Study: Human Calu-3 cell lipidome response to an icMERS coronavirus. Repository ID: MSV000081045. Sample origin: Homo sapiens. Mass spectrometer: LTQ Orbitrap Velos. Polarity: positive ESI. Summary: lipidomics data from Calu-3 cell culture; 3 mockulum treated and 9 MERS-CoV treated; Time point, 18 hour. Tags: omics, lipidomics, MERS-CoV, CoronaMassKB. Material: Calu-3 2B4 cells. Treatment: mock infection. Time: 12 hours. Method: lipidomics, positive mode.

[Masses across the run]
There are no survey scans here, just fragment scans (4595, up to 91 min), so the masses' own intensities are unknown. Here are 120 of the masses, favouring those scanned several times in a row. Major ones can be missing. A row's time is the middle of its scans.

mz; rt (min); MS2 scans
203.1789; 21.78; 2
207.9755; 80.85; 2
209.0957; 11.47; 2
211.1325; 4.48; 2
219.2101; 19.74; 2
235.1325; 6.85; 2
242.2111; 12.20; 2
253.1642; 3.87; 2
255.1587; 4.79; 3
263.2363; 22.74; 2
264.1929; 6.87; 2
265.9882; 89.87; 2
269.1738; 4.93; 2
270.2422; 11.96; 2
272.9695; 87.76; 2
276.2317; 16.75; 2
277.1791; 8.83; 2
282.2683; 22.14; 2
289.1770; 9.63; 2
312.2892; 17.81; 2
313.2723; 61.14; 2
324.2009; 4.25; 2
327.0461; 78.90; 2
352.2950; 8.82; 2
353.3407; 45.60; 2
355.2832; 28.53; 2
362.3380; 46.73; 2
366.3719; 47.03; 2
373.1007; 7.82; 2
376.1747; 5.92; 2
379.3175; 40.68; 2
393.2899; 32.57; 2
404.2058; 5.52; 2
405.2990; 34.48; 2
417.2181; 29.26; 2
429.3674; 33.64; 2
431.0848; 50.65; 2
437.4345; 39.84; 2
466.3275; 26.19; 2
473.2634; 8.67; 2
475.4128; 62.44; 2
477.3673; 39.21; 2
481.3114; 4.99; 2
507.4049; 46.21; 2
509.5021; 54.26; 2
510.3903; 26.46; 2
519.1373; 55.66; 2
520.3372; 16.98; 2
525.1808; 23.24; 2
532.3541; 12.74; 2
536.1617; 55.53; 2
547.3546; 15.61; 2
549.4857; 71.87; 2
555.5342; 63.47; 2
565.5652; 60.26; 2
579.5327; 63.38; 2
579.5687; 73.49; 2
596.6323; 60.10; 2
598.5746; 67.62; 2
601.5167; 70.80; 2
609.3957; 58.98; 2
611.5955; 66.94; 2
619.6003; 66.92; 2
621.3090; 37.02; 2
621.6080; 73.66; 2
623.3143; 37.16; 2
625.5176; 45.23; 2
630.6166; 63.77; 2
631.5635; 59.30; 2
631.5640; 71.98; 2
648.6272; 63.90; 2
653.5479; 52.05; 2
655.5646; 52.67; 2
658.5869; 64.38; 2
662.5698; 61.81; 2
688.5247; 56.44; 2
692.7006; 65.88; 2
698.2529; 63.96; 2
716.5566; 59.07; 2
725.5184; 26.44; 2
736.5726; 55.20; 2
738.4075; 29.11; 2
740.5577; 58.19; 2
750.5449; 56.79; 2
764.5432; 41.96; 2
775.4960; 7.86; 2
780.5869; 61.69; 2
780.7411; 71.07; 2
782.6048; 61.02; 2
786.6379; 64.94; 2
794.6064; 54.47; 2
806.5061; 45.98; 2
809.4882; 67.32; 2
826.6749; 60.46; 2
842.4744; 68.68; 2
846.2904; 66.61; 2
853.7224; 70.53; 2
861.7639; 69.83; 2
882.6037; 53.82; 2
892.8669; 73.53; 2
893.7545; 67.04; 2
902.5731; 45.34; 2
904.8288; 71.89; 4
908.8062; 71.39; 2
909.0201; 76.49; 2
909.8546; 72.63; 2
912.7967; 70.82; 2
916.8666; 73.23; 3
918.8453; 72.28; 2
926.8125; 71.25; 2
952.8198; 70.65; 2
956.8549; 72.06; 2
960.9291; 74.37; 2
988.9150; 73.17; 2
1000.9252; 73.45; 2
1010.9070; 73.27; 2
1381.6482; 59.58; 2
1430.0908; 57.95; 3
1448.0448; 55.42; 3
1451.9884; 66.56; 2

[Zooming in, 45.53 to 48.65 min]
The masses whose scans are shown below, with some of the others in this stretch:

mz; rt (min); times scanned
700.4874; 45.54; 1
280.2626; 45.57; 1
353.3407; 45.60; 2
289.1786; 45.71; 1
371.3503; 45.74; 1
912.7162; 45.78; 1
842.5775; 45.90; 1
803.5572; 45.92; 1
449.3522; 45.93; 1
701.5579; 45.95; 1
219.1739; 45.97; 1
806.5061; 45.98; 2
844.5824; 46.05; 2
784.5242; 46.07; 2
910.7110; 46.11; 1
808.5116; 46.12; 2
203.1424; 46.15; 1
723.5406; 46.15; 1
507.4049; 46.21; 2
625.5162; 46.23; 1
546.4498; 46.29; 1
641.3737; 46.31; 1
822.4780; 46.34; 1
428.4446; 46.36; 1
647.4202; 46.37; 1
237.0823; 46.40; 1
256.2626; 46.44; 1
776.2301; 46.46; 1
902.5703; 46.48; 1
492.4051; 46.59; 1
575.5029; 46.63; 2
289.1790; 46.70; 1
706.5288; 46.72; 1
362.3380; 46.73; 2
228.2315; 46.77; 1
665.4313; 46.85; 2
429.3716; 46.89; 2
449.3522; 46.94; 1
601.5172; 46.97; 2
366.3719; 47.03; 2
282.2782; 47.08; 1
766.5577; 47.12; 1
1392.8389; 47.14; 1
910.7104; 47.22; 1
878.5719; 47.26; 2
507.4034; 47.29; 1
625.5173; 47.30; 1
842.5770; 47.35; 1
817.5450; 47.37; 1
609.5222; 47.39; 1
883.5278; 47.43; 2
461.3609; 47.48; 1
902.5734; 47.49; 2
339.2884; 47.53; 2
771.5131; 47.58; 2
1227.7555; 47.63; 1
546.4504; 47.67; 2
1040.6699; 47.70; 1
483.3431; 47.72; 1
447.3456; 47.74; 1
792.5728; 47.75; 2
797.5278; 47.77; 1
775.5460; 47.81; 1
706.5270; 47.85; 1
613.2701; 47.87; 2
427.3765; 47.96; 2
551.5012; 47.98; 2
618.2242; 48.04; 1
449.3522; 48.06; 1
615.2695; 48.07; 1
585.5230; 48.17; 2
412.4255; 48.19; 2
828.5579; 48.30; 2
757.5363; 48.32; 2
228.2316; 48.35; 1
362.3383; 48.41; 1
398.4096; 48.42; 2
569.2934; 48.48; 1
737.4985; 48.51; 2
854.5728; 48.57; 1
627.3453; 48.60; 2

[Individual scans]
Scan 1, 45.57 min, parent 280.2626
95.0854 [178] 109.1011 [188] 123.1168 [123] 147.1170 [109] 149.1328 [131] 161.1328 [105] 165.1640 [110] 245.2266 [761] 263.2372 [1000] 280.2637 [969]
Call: Likely the lipid FA 18:2 amide (C18H33NO, [M+H]+). (p = 0.71).
Assigned peaks: 280.2637 precursor; 263.2372 C18H31O+ (NH3 lost); 245.2266 C18H29+ (H2O + NH3 lost); 165.1640 C12H21+; 149.1328 C11H17+; 147.1170 C11H15+; 123.1168 C9H15+; 109.1011 C8H13+; 95.0854 C7H11+

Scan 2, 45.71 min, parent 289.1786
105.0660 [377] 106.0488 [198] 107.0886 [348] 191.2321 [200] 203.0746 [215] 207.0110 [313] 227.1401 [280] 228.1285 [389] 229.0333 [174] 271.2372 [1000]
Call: Ion formula probably C18H25O3+. This scan alone may not settle the call. Some main peaks are unassigned, so the spectrum may be mixed.

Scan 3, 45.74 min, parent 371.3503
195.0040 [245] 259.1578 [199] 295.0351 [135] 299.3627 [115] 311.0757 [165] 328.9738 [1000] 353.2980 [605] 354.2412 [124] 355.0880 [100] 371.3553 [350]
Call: Ion formula probably C23H47O3+. This scan alone may not settle the call. Some main peaks are unassigned, so the spectrum may be mixed.

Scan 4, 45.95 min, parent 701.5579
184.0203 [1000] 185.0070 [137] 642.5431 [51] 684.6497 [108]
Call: Ion formula probably C39H78N2O6P+. This scan alone may not settle the call.

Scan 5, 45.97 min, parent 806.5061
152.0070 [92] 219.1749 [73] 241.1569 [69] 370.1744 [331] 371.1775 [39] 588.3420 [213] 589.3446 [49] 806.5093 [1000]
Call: Tentatively CC(C)Cc1cc(Cn2c(=O)n(Cc3cc(CC(C)C)c(O)c(C(C)(C)C)c3)c(=O)n(Cc3cc(CC(C)C)c(O)c(C(C)(C)C)c3)c2=O)cc(C(C)(C)C)c1O or a related isomer (C48H69N3O6, [M+Na]+). (p = 0.51). Likely class: Benzene and substituted derivatives.
Assigned peaks: 806.5093 precursor; 370.1744 C18H25N3NaO4+; 241.1569 C15H22NaO+; 219.1749 C15H23O+; 152.0070 C3H3N3NaO3+

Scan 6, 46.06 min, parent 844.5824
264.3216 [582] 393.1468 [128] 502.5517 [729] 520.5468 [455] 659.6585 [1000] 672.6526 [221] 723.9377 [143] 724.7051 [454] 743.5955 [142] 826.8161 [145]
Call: Ion formula probably C49H83NO8P+. Some main peaks are unassigned, so the spectrum may be mixed.

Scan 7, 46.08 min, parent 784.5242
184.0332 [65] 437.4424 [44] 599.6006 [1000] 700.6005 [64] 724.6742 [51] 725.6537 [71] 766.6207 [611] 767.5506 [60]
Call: Ion formula probably C48H70N3O6+. This ion alone may not settle the call. Some main peaks are unassigned, so the spectrum may be mixed.

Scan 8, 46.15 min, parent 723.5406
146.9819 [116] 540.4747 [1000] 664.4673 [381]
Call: Tentatively the lipid SM 34:2;O2 (C39H77N2O6P, [M+Na]+). (p = 0.55).
Assigned peaks: 664.4673 C36H68NNaO6P+ (C3H9N lost); 540.4747 C34H63NNaO2+; 146.9819 C2H5NaO4P+

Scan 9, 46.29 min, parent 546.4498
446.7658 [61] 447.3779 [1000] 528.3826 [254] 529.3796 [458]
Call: Ion formula probably C34H60NO4+. This scan alone may not settle the call. Some main peaks are unassigned, so the spectrum may be mixed.

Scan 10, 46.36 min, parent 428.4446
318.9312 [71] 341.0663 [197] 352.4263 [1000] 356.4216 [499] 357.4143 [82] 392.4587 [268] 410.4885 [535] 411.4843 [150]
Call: Composition C27H58NO2+; not identified further. This scan alone may not settle the call.

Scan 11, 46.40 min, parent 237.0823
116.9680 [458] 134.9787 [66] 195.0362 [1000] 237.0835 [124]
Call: Likely inorganic or metal-containing ion. (p = 0.93)

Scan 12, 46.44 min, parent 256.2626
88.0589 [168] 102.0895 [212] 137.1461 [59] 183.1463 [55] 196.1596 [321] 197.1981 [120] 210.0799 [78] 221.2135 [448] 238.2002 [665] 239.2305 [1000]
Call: Ion formula probably C16H34NO+. Some main peaks are unassigned, so the spectrum may be mixed.

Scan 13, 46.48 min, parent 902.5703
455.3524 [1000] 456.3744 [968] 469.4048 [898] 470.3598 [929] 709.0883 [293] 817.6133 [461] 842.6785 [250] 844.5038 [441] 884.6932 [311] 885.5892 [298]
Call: Ion formula probably C47H85NO13P+. (p = 0.87). Likely class: Glycerophospholipids. This ion alone may not settle the call.
Assigned peaks: 470.3598 C23H53NO6P+; 469.4048 C32H53O2+; 455.3524 C30H47O3+

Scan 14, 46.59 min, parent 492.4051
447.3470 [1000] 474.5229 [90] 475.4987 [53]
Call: Tentative formulas, best first: C30H54NO4+ 0.12.

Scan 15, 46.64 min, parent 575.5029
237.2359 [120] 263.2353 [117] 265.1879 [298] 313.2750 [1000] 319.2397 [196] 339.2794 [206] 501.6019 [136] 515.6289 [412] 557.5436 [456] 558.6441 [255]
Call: Composition C37H67O4+; not identified further. This scan alone may not settle the call.

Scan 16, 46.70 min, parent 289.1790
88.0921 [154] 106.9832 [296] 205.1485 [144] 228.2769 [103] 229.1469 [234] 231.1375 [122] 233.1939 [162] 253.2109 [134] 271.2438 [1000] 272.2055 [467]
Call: Ion formula probably C18H25O3+. This scan alone may not settle the call. Some main peaks are unassigned, so the spectrum may be mixed.

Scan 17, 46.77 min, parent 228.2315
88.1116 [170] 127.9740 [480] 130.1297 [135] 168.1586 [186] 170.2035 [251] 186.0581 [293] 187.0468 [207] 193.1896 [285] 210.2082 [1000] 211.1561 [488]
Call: Ion formula probably C14H30NO+. Some main peaks are unassigned, so the spectrum may be mixed.

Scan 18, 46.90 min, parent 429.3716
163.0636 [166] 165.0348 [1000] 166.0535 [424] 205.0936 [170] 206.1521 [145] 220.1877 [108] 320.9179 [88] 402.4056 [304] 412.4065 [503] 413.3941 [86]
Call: Composition C29H49O2+; not identified further. This scan alone may not settle the call.

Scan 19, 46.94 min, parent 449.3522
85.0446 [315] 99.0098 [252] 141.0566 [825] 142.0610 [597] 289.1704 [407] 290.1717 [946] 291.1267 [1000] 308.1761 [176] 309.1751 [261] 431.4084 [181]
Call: Fragments with one fitting formula: 142.0610 C5H8N3O2+.

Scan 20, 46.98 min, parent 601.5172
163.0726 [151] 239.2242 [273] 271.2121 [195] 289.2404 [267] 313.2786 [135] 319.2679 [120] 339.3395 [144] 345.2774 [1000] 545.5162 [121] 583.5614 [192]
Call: Ion formula probably C39H69O4+.

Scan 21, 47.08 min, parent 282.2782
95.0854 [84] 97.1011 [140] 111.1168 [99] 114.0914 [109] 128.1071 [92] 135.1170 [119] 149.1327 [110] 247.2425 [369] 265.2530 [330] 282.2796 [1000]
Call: Tentatively the lipid FA 18:1 amide (C18H35NO, [M+H]+). (p = 0.61).
Assigned peaks: 282.2796 precursor; 265.2530 C18H33O+ (NH3 lost); 247.2425 C18H31+ (H2O + NH3 lost); 149.1327 C11H17+; 135.1170 C10H15+; 128.1071 C7H14NO+; 114.0914 C6H12NO+; 111.1168 C8H15+; 97.1011 C7H13+; 95.0854 C7H11+

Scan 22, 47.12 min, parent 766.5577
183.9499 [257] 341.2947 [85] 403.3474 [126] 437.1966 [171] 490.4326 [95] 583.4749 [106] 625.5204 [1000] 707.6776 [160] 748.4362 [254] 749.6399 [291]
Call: Ion formula probably C40H81NO10P+. (p = 0.58).
Assigned peaks: 583.4749 C38H63O4+

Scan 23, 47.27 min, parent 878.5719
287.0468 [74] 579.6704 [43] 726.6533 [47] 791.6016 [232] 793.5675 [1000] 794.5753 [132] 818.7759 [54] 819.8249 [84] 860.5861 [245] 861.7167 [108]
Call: Ion formula probably C45H85NO13P+. This ion alone may not settle the call.

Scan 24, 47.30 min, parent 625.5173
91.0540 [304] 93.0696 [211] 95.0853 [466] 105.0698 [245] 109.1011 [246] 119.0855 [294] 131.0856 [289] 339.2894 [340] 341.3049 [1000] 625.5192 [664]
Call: Ion formula probably C41H69O4+. This scan alone may not settle the call. (p = 0.79).
Assigned peaks: 625.5192 precursor; 341.3049 C21H41O3+; 339.2894 C21H39O3+; 131.0856 C10H11+; 119.0855 C9H11+; 109.1011 C8H13+; 105.0698 C8H9+; 95.0853 C7H11+; 93.0696 C7H9+; 91.0540 C7H7+

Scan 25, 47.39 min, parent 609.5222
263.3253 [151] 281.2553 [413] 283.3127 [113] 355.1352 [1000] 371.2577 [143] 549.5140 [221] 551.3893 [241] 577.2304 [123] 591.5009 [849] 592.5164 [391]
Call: Ion formula probably C41H69O3+. This ion alone may not settle the call. Some main peaks are unassigned, so the spectrum may be mixed.

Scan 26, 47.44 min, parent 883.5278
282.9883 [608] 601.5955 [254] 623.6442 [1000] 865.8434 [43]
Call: Composition C45H81NaO13P+; not identified further. This scan alone may not settle the call. Some main peaks are unassigned, so the spectrum may be mixed.

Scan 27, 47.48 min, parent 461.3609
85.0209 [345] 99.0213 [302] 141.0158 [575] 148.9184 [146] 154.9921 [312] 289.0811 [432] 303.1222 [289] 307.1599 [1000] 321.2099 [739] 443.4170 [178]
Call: Composition C29H49O4+; not identified further. This scan alone may not settle the call. Some main peaks are unassigned, so the spectrum may be mixed.

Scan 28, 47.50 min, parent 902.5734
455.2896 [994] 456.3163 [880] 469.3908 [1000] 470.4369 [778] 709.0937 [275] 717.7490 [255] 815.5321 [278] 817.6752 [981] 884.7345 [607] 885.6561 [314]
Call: Ion formula probably C47H85NO13P+. This scan alone may not settle the call. (p = 0.72).
Assigned peaks: 470.4369 C32H56NO+; 469.3908 C28H53O5+; 456.3163 C21H46NO9+; 455.2896 C24H41NO7+•

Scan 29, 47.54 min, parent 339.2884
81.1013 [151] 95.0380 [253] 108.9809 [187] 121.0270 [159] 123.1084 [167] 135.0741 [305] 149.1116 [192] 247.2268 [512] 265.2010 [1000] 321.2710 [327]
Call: Ion formula probably C21H39O3+. Some main peaks are unassigned, so the spectrum may be mixed.

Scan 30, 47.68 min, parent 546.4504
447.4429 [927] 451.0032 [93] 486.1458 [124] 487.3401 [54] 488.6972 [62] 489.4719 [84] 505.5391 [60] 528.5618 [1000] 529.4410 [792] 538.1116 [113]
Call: Ion formula probably C34H60NO4+. This scan alone may not settle the call.

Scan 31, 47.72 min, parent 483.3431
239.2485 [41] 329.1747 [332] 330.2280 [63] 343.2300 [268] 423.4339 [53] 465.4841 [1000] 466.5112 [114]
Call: Composition C29H48NaO4+; not identified further. This scan alone may not settle the call.

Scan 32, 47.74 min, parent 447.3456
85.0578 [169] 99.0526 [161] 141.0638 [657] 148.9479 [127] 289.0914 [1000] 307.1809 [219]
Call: Ion formula probably C28H47O4+. This scan alone may not settle the call. Some main peaks are unassigned, so the spectrum may be mixed.

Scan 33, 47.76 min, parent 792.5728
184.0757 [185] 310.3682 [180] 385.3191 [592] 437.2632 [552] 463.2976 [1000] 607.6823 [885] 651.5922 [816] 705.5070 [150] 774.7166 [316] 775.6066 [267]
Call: Ion formula probably C42H83NO10P+.

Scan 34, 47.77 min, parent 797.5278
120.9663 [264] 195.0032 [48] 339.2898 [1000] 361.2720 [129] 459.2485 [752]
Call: Ion formula probably C42H79NaO10P+.
Assigned peaks: 459.2485 C21H41NaO7P+; 361.2720 C21H38NaO3+; 339.2898 C21H39O3+; 195.0032 C3H9NaO6P+

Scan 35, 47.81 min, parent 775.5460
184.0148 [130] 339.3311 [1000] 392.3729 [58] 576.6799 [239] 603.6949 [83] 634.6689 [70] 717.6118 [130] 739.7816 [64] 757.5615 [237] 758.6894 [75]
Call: Ion formula probably C42H80O10P+. This scan alone may not settle the call. Some main peaks are unassigned, so the spectrum may be mixed.

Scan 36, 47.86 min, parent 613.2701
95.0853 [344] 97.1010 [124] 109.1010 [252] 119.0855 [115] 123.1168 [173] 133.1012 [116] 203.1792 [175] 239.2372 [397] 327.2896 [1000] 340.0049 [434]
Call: Fragments with one fitting formula: 133.1012 C10H13+, 123.1168 C9H15+, 119.0855 C9H11+, 109.1010 C8H13+, 97.1010 C7H13+, 95.0853 C7H11+.

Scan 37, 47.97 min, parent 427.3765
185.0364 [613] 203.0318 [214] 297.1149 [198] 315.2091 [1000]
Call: Composition C26H51O4+; not identified further. This scan alone may not settle the call. Some main peaks are unassigned, so the spectrum may be mixed.

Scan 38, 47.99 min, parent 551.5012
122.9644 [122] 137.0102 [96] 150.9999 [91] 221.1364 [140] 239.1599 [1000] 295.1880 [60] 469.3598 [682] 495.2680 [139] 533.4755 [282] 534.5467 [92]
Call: Composition C35H67O4+; not identified further. This scan alone may not settle the call.

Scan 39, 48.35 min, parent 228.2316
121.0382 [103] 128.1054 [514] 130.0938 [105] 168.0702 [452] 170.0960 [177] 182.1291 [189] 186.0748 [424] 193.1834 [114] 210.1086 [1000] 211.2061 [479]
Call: Ion formula probably C14H30NO+. Some main peaks are unassigned, so the spectrum may be mixed.

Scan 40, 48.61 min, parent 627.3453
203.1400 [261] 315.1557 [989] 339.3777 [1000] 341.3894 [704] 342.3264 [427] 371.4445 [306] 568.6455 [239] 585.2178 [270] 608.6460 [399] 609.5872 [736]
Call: No annotation.

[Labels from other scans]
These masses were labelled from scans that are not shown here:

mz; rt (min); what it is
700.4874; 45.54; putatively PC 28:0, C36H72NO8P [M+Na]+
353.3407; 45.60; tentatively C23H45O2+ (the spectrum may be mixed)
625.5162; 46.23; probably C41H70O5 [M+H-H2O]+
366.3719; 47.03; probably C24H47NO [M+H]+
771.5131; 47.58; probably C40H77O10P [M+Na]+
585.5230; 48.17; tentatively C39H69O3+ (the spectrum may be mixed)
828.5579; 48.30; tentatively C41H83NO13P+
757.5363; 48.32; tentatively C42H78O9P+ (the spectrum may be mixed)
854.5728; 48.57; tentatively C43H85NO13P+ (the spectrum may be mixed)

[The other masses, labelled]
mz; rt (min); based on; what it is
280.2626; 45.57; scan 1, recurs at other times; likely FA 18:2 amide, C18H33NO [M+H]+ (perhaps background, or a peak's tail)
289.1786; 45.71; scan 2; tentatively C18H25O3+ (the spectrum may be mixed)
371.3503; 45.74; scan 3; tentatively C23H47O3+ (the spectrum may be mixed)
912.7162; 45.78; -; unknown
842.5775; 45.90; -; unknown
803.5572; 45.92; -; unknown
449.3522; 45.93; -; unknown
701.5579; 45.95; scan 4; tentatively C39H78N2O6P+
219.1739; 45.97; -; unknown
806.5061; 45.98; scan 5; tentatively CC(C)Cc1cc(Cn2c(=O)n(Cc3cc(CC(C)C)c(O)c(C(C)(C)C)c3)c(=O)n(Cc3cc(CC(C)C)c(O)c(C(C)(C)C)c3)c2=O)cc(C(C)(C)C)c1O or an isomer, C48H69N3O6 [M+Na]+, usually a lab contaminant
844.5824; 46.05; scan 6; tentatively C49H83NO8P+ (the spectrum may be mixed)
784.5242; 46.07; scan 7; tentatively C48H70N3O6+ (the spectrum may be mixed)
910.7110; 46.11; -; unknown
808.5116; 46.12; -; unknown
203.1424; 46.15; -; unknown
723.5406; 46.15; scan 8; tentatively SM 34:2;O2, C39H77N2O6P [M+Na]+
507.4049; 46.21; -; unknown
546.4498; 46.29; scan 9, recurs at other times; tentatively C34H60NO4+ (the spectrum may be mixed) (perhaps background, or a peak's tail)
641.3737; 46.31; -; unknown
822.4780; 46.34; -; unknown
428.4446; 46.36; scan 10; probably C27H58NO2+
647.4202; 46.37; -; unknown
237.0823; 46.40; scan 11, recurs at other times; probably an inorganic or metal-containing ion (perhaps background, or a peak's tail)
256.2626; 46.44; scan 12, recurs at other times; tentatively C16H34NO+ (the spectrum may be mixed) (perhaps background, or a peak's tail)
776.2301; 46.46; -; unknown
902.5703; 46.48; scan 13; tentatively C47H85NO13P+
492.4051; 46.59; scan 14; unknown
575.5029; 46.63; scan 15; probably C37H67O4+
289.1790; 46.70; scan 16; tentatively C18H25O3+ (the spectrum may be mixed)
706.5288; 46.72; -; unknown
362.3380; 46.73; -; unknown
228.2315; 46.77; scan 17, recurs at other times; tentatively C14H30NO+ (the spectrum may be mixed) (perhaps background, or a peak's tail)
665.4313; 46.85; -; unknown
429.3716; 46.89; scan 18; probably C29H49O2+
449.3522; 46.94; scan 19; unknown
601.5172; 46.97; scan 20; tentatively C39H69O4+
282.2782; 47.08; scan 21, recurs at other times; tentatively FA 18:1 amide, C18H35NO [M+H]+, usually a lab contaminant (perhaps background, or a peak's tail)
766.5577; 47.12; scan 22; tentatively C40H81NO10P+
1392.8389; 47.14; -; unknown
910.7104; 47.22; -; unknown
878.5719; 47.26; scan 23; tentatively C45H85NO13P+
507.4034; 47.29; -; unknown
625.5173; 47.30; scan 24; tentatively C41H69O4+
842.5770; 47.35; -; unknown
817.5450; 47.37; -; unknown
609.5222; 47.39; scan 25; tentatively C41H69O3+ (the spectrum may be mixed)
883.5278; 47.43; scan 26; probably C45H81NaO13P+ (the spectrum may be mixed)
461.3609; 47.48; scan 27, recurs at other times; probably C29H49O4+ (the spectrum may be mixed) (perhaps background, or a peak's tail)
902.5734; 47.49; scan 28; tentatively C47H85NO13P+
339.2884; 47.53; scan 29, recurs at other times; tentatively C21H39O3+ (the spectrum may be mixed) (perhaps background, or a peak's tail)
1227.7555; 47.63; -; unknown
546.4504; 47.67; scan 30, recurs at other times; tentatively C34H60NO4+ (perhaps background, or a peak's tail)
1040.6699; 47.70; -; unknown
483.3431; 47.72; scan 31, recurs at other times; probably C29H48NaO4+ (perhaps background, or a peak's tail)
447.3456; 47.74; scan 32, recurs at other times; tentatively C28H47O4+ (the spectrum may be mixed) (perhaps background, or a peak's tail)
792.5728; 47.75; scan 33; tentatively C42H83NO10P+
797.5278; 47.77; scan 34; tentatively C42H79NaO10P+
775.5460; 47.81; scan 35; tentatively C42H80O10P+ (the spectrum may be mixed)
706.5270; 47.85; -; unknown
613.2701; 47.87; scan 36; unknown
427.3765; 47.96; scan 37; probably C26H51O4+ (the spectrum may be mixed)
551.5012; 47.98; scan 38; probably C35H67O4+
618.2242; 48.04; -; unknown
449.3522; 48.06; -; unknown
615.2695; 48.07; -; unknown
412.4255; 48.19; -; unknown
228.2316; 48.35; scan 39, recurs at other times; tentatively C14H30NO+ (the spectrum may be mixed) (perhaps background, or a peak's tail)
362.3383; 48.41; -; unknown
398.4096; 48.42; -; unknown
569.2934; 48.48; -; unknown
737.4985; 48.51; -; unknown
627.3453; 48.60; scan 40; unknown